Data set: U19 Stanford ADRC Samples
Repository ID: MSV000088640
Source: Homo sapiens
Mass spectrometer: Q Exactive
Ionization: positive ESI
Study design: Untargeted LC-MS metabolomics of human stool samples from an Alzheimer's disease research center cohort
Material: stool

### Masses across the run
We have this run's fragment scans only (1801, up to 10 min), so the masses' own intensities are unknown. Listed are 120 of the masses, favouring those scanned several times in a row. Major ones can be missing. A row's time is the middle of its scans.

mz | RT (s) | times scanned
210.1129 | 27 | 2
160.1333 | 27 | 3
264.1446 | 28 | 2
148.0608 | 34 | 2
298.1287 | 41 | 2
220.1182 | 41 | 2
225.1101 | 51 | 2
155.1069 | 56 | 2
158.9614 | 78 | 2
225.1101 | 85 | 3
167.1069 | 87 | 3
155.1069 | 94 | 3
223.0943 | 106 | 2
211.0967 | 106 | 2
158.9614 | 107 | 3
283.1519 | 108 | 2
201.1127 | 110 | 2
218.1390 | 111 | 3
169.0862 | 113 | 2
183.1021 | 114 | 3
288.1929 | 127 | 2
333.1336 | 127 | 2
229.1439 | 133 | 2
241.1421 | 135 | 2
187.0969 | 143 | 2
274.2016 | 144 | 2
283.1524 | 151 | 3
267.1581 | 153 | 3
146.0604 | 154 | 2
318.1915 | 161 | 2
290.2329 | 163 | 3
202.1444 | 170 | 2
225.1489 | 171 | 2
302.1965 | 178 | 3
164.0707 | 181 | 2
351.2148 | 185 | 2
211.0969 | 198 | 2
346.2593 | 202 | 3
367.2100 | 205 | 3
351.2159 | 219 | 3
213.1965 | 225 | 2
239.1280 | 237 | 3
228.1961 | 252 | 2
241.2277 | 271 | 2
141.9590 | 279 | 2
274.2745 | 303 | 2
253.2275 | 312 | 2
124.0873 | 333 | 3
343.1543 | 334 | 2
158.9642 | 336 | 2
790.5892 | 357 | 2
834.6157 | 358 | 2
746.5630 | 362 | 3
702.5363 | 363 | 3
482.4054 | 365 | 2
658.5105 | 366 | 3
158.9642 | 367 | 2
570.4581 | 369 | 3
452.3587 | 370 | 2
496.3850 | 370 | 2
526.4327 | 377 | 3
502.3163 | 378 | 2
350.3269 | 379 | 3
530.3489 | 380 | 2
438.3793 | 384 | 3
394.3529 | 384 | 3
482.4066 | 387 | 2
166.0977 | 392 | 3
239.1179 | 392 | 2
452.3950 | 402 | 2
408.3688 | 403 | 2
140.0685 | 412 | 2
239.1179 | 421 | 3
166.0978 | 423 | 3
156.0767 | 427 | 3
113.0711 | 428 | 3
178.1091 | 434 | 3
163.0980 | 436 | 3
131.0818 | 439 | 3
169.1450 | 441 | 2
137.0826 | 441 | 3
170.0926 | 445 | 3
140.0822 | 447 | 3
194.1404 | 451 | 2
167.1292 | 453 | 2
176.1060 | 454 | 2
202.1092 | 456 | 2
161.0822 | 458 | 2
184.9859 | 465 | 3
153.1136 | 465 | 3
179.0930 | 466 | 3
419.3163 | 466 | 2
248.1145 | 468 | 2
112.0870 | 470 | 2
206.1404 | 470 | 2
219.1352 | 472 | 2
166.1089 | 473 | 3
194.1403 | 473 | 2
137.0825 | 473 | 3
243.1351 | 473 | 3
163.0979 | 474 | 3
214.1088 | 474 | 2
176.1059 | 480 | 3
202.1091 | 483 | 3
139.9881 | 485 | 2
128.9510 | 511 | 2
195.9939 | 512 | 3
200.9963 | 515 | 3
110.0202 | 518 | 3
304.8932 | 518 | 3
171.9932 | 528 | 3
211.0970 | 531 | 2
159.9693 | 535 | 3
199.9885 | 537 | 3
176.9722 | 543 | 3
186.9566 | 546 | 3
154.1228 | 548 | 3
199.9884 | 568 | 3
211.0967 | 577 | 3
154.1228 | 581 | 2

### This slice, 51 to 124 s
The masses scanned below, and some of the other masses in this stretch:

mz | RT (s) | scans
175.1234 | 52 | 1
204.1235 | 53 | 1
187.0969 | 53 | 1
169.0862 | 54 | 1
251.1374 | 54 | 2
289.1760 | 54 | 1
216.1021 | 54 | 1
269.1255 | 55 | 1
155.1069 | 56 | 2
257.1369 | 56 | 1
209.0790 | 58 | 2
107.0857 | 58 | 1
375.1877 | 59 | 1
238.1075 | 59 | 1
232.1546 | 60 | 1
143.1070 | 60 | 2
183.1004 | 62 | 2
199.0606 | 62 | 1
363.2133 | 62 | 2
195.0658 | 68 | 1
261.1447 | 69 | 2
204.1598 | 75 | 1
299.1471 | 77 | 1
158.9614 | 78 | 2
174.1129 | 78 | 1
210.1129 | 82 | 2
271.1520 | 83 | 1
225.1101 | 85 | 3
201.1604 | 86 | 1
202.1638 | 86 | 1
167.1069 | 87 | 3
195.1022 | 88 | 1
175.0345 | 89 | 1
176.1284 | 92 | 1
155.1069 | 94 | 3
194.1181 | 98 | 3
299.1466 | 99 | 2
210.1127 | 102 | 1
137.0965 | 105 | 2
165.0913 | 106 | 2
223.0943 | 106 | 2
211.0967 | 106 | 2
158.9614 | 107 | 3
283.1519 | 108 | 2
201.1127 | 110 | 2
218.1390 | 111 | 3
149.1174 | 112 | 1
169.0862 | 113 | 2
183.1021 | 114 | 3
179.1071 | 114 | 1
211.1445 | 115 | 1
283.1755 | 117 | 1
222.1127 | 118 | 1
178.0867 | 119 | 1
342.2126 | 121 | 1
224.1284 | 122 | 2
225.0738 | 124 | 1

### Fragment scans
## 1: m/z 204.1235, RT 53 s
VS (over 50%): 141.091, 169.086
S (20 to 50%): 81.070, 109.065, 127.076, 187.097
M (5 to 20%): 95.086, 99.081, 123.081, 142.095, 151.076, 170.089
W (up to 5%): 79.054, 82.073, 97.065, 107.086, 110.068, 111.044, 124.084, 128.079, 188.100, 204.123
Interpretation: Peaks explained: 187.097 C9H15O4+, 169.086 C9H13O3+, 141.091 C8H13O2+, 81.070 C6H9+. Likely formula C9H14O4 ([M+NH4]+, ion C9H18NO4+).

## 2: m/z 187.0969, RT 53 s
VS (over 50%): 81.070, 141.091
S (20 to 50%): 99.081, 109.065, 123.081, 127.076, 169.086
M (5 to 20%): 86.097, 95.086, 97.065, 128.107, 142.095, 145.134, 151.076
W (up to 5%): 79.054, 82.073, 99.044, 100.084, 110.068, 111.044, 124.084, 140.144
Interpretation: Comes out with scan 1, and the two masses fit one molecule, C9H14O4, as [M+NH4]+ there and [M+H]+ here. The ion is then C9H15O4+.

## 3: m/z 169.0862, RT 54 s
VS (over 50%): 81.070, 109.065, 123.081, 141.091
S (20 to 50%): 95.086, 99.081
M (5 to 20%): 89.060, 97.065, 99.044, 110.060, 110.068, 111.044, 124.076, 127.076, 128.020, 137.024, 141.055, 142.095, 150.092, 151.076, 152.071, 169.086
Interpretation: Appears at about the same time as scan 1, and together they fit one molecule, C9H14O4, as [M+NH4]+ there and [M+H-H2O]+ here. So this ion is probably C9H13O3+.

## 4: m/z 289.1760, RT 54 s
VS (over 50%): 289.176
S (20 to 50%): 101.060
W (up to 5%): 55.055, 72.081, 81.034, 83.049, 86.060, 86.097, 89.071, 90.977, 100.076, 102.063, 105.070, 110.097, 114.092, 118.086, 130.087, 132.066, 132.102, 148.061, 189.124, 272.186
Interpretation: Assigned ions: 189.124 C8H17N2O3+, 101.060 C5H9O2+. Ion formula C13H25N2O5+; adduct and structure open.

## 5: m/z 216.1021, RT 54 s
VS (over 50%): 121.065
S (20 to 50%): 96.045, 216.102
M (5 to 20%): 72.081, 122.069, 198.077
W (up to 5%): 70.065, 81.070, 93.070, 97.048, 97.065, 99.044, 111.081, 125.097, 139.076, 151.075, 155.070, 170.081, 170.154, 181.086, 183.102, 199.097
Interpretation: Assigned ions: 121.065 C8H9O+, 96.045 C5H6NO+. Ion formula C13H14NO2+; adduct and structure open.

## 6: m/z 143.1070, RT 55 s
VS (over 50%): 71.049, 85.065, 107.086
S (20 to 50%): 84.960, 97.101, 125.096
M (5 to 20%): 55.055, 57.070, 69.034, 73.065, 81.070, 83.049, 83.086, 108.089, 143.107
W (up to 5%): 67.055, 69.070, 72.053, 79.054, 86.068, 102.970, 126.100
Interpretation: Peaks explained: 107.086 C8H11+, 85.065 C5H9O+, 71.049 C4H7O+. Ion formula C8H15O2+; adduct and structure open.

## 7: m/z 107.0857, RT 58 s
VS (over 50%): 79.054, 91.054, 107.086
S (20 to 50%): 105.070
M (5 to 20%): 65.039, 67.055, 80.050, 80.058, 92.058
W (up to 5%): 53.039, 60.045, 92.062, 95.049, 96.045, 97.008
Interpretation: Assigned ions: 91.054 C7H7+, 79.054 C6H7+, 67.055 C5H7+, 65.039 C5H5+. Ion formula C8H11+; adduct and structure open. May be an in-source fragment.

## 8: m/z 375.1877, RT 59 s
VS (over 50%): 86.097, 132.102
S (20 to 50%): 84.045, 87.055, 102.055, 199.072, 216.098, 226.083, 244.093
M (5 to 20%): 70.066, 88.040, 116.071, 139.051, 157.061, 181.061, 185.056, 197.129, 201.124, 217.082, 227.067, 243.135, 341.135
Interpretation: Fragment formulas: 132.102 C6H14NO2+, 86.097 C5H12N+. Likely formula C15H26N4O7 ([M+H]+, ion C15H27N4O7+).
Possible structures for C15H26N4O7 [M+H]+ (probability): Asn-Glu-Ile, CCC(C)C(NC(=O)C(CCC(=O)O)NC(=O)C(N)CC(N)=O)C(=O)O, p=9%; Asn-Glu-Leu, CC(C)CC(NC(=O)C(CCC(=O)O)NC(=O)C(N)CC(N)=O)C(=O)O, p=6%; other, p=85%

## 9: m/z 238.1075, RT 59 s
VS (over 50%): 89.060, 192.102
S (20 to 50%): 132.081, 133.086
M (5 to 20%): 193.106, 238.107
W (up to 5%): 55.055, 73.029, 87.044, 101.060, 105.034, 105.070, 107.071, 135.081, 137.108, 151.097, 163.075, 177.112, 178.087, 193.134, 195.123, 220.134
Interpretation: Assigned ions: 192.102 C11H14NO2+, 178.087 C10H12NO2+, 135.081 C9H11O+, 133.086 C6H13O3+, 132.081 C9H10N+, 89.060 C4H9O2+. Likely formula C12H15NO4 ([M+H]+, ion C12H16NO4+). Class: Carboxylic acids and derivatives.

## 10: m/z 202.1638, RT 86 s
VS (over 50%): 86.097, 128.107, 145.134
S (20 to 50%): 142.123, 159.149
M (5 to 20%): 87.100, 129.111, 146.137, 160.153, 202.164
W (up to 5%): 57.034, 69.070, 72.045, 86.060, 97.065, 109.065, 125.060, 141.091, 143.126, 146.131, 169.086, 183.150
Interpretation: Likely formula C10H20N2O2 ([M+H]+, ion C10H21N2O2+). Class: Carboxylic acids and derivatives. What was isolated is the M+1 isotope of that ion.

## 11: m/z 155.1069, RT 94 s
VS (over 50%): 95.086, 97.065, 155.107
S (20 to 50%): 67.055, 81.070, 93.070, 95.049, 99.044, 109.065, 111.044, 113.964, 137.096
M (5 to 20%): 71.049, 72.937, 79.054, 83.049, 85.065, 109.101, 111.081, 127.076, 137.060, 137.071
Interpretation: Peaks explained: 99.044 C5H7O2+, 97.065 C6H9O+, 95.086 C7H11+. Ion formula C9H15O2+; adduct and structure open.

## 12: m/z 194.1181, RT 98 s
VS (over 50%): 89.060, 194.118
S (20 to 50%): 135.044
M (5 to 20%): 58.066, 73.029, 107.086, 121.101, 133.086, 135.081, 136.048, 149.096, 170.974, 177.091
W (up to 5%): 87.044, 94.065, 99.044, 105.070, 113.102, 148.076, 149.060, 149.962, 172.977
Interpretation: Peaks explained: 149.096 C10H13O+, 135.044 C8H7O2+. Ion formula C11H16NO2+; adduct and structure open.

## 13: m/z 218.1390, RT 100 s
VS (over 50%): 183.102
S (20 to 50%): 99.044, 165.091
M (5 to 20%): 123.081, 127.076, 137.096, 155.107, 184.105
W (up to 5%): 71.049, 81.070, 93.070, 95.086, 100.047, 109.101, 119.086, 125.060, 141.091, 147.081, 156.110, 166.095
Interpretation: Fragments: 183.102 C10H15O3+, 99.044 C5H7O2+. Likely formula C10H16O4 ([M+NH4]+, ion C10H20NO4+).
Possible structures for C10H16O4 [M+NH4]+ (probability): 6,9-dioxo-decanoic acid, CC(=O)CCC(=O)CCCCC(=O)O, p=18%; other, p=82%

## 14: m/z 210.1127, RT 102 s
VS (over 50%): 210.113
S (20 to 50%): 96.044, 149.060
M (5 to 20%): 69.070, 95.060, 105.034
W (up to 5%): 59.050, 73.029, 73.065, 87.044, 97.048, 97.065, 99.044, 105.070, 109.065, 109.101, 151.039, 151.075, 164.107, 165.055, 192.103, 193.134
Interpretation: Assigned product ions: 149.060 C9H9O2+, 105.034 C7H5O+, 96.044 C5H6NO+, 69.070 C5H9+. Ion formula C11H16NO3+; adduct and structure open.

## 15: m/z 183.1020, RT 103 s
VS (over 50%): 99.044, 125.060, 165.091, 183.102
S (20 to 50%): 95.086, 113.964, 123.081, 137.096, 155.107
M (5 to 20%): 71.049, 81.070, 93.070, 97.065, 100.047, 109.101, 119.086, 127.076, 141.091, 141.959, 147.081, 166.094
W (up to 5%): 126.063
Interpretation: Elutes with scan 13, and together they fit one molecule, C10H16O4, as [M+NH4]+ there and [M+H-H2O]+ here. So this ion is probably C10H15O3+.

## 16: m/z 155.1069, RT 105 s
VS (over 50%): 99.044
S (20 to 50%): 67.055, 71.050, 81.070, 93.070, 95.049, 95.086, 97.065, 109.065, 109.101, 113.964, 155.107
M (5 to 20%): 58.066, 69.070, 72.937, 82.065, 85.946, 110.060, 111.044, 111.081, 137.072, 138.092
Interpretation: Assigned ions: 99.044 C5H7O2+, 95.086 C7H11+. Ion formula C9H15O2+; adduct and structure open. May be an in-source fragment.

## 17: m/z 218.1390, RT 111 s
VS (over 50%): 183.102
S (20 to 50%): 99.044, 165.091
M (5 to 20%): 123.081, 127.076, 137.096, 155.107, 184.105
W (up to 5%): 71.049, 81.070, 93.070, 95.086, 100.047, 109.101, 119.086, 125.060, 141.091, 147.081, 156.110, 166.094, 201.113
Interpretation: Likely formula C10H16O4 ([M+NH4]+, ion C10H20NO4+).
Possible structures for C10H16O4 [M+NH4]+ (probability): 6,9-dioxo-decanoic acid, CC(=O)CCC(=O)CCCCC(=O)O, p=18%; other, p=82%

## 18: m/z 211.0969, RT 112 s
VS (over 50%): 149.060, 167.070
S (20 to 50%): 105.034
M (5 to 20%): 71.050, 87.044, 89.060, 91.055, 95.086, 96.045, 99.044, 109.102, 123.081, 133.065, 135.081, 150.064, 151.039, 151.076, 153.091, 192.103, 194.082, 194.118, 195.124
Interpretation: Fragment formulas: 167.070 C9H11O3+, 149.060 C9H9O2+, 105.034 C7H5O+. Likely formula C11H14O4 ([M+H]+, ion C11H15O4+).
Possible structures for C11H14O4 [M+H]+ (probability): 2-(2-Hydroxyethoxy)ethyl benzoate, O=C(OCCOCCO)c1ccccc1, p=35%; [(2S,3R)-3,4-dihydroxybutan-2-yl] benzoate, CC(OC(=O)c1ccccc1)C(O)CO, p=3%; other, p=62%

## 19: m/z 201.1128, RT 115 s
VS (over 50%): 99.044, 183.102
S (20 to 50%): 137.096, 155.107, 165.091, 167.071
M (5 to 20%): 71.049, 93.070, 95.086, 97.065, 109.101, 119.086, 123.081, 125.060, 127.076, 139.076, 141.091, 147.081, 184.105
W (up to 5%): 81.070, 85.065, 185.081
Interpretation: This mass peaks at the same time as that of scan 13, and the two masses fit one molecule, C10H16O4, as [M+NH4]+ there and [M+H]+ here. That would make the ion C10H17O4+.

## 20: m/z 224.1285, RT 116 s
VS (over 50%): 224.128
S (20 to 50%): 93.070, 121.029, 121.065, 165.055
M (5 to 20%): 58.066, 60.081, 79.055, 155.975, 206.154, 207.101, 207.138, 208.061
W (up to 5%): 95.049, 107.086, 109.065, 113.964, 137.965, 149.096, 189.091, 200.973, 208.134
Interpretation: Peaks explained: 165.055 C9H9O3+, 121.065 C8H9O+, 121.029 C7H5O2+, 93.070 C7H9+. Ion formula C12H18NO3+; adduct and structure open.

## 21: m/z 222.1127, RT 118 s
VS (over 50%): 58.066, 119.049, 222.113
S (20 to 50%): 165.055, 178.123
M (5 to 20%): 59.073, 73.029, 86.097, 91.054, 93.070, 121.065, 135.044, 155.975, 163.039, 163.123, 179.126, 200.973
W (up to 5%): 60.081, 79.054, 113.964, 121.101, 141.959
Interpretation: Fragments: 119.049 C8H7O+, 58.066 C3H8N+. Ion formula C12H16NO3+; adduct and structure open.

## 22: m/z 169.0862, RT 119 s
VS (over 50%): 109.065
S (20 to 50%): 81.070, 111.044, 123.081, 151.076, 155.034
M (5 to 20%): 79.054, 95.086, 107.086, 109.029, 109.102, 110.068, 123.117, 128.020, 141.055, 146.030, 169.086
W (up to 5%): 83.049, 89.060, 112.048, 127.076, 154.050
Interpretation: Peaks explained: 151.076 C9H11O2+, 141.055 C7H9O3+, 123.081 C8H11O+, 111.044 C6H7O2+, 109.065 C7H9O+, 81.070 C6H9+. Ion formula C9H13O3+; adduct and structure open.

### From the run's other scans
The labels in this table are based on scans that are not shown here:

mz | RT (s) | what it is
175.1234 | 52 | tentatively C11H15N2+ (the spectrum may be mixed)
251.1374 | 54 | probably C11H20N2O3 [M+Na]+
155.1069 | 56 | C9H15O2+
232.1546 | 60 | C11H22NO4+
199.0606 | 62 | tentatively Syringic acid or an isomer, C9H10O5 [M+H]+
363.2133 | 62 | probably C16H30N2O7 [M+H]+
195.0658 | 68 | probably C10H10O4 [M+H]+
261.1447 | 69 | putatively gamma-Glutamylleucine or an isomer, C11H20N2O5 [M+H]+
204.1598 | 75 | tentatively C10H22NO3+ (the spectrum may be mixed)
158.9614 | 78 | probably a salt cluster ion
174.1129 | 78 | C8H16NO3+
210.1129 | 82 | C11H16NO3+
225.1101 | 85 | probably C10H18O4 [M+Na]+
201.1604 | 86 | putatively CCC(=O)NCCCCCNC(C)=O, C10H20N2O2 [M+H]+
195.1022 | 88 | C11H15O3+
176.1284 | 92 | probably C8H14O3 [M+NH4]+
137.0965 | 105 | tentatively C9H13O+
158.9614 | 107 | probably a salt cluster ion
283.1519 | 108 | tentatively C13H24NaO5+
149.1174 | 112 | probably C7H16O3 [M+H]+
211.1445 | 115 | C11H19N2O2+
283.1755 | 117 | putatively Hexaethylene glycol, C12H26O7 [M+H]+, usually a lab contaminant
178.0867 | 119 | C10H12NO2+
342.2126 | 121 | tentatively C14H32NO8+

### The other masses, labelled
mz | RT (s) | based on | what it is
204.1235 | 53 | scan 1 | probably C9H14O4 [M+NH4]+
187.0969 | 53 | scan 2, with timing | probably [M+H]+ of the molecule that gives 204.1235 (C9H14O4)
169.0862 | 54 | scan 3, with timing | probably [M+H-H2O]+ of the molecule that gives 204.1235 (C9H14O4)
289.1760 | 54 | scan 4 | C13H25N2O5+
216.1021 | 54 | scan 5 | C13H14NO2+
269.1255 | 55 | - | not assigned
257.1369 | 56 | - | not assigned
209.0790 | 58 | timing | probably [M+Na]+ of the molecule that gives 204.1235 (C9H14O4)
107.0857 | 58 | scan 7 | C8H11+
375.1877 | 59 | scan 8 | probably C15H26N4O7 [M+H]+
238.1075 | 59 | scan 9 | probably C12H15NO4 [M+H]+
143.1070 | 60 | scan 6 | C8H15O2+
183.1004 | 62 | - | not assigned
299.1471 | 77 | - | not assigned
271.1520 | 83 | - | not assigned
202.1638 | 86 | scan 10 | perhaps an isotope peak of C10H21N2O2+
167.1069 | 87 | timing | probably [M+H-2H2O]+ of the molecule that gives 225.1101 (C10H18O4)
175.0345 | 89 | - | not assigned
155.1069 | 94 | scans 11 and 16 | C9H15O2+
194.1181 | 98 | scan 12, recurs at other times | C11H16NO2+ (perhaps background, or a peak's tail)
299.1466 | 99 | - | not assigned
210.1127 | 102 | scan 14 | C11H16NO3+
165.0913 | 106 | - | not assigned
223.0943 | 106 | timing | probably [M+Na]+ of the molecule that gives 218.1390 (C10H16O4)
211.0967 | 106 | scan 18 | probably C11H14O4 [M+H]+
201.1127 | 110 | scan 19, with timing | probably [M+H]+ of the molecule that gives 218.1390 (C10H16O4)
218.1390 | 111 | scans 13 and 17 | probably C10H16O4 [M+NH4]+
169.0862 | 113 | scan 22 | C9H13O3+
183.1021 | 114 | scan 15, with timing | probably [M+H-H2O]+ of the molecule that gives 218.1390 (C10H16O4)
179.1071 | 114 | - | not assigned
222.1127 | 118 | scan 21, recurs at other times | C12H16NO3+ (perhaps background, or a peak's tail)
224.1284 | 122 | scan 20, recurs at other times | C12H18NO3+ (perhaps background, or a peak's tail)
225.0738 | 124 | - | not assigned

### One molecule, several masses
- At 53 s, 4 masses probably come from one molecule, C9H14O4: 204.1235 [M+NH4]+, 187.0969 [M+H]+, 209.0790 [M+Na]+ and 169.0862 [M+H-H2O]+.
- At 85 s, 2 masses probably come from one molecule, C10H18O4: 225.1101 [M+Na]+ and 167.1069 [M+H-2H2O]+.
- At 111 s, 4 masses probably come from one molecule, C10H16O4: 218.1390 [M+NH4]+, 201.1127 [M+H]+, 223.0943 [M+Na]+ and 183.1021 [M+H-H2O]+.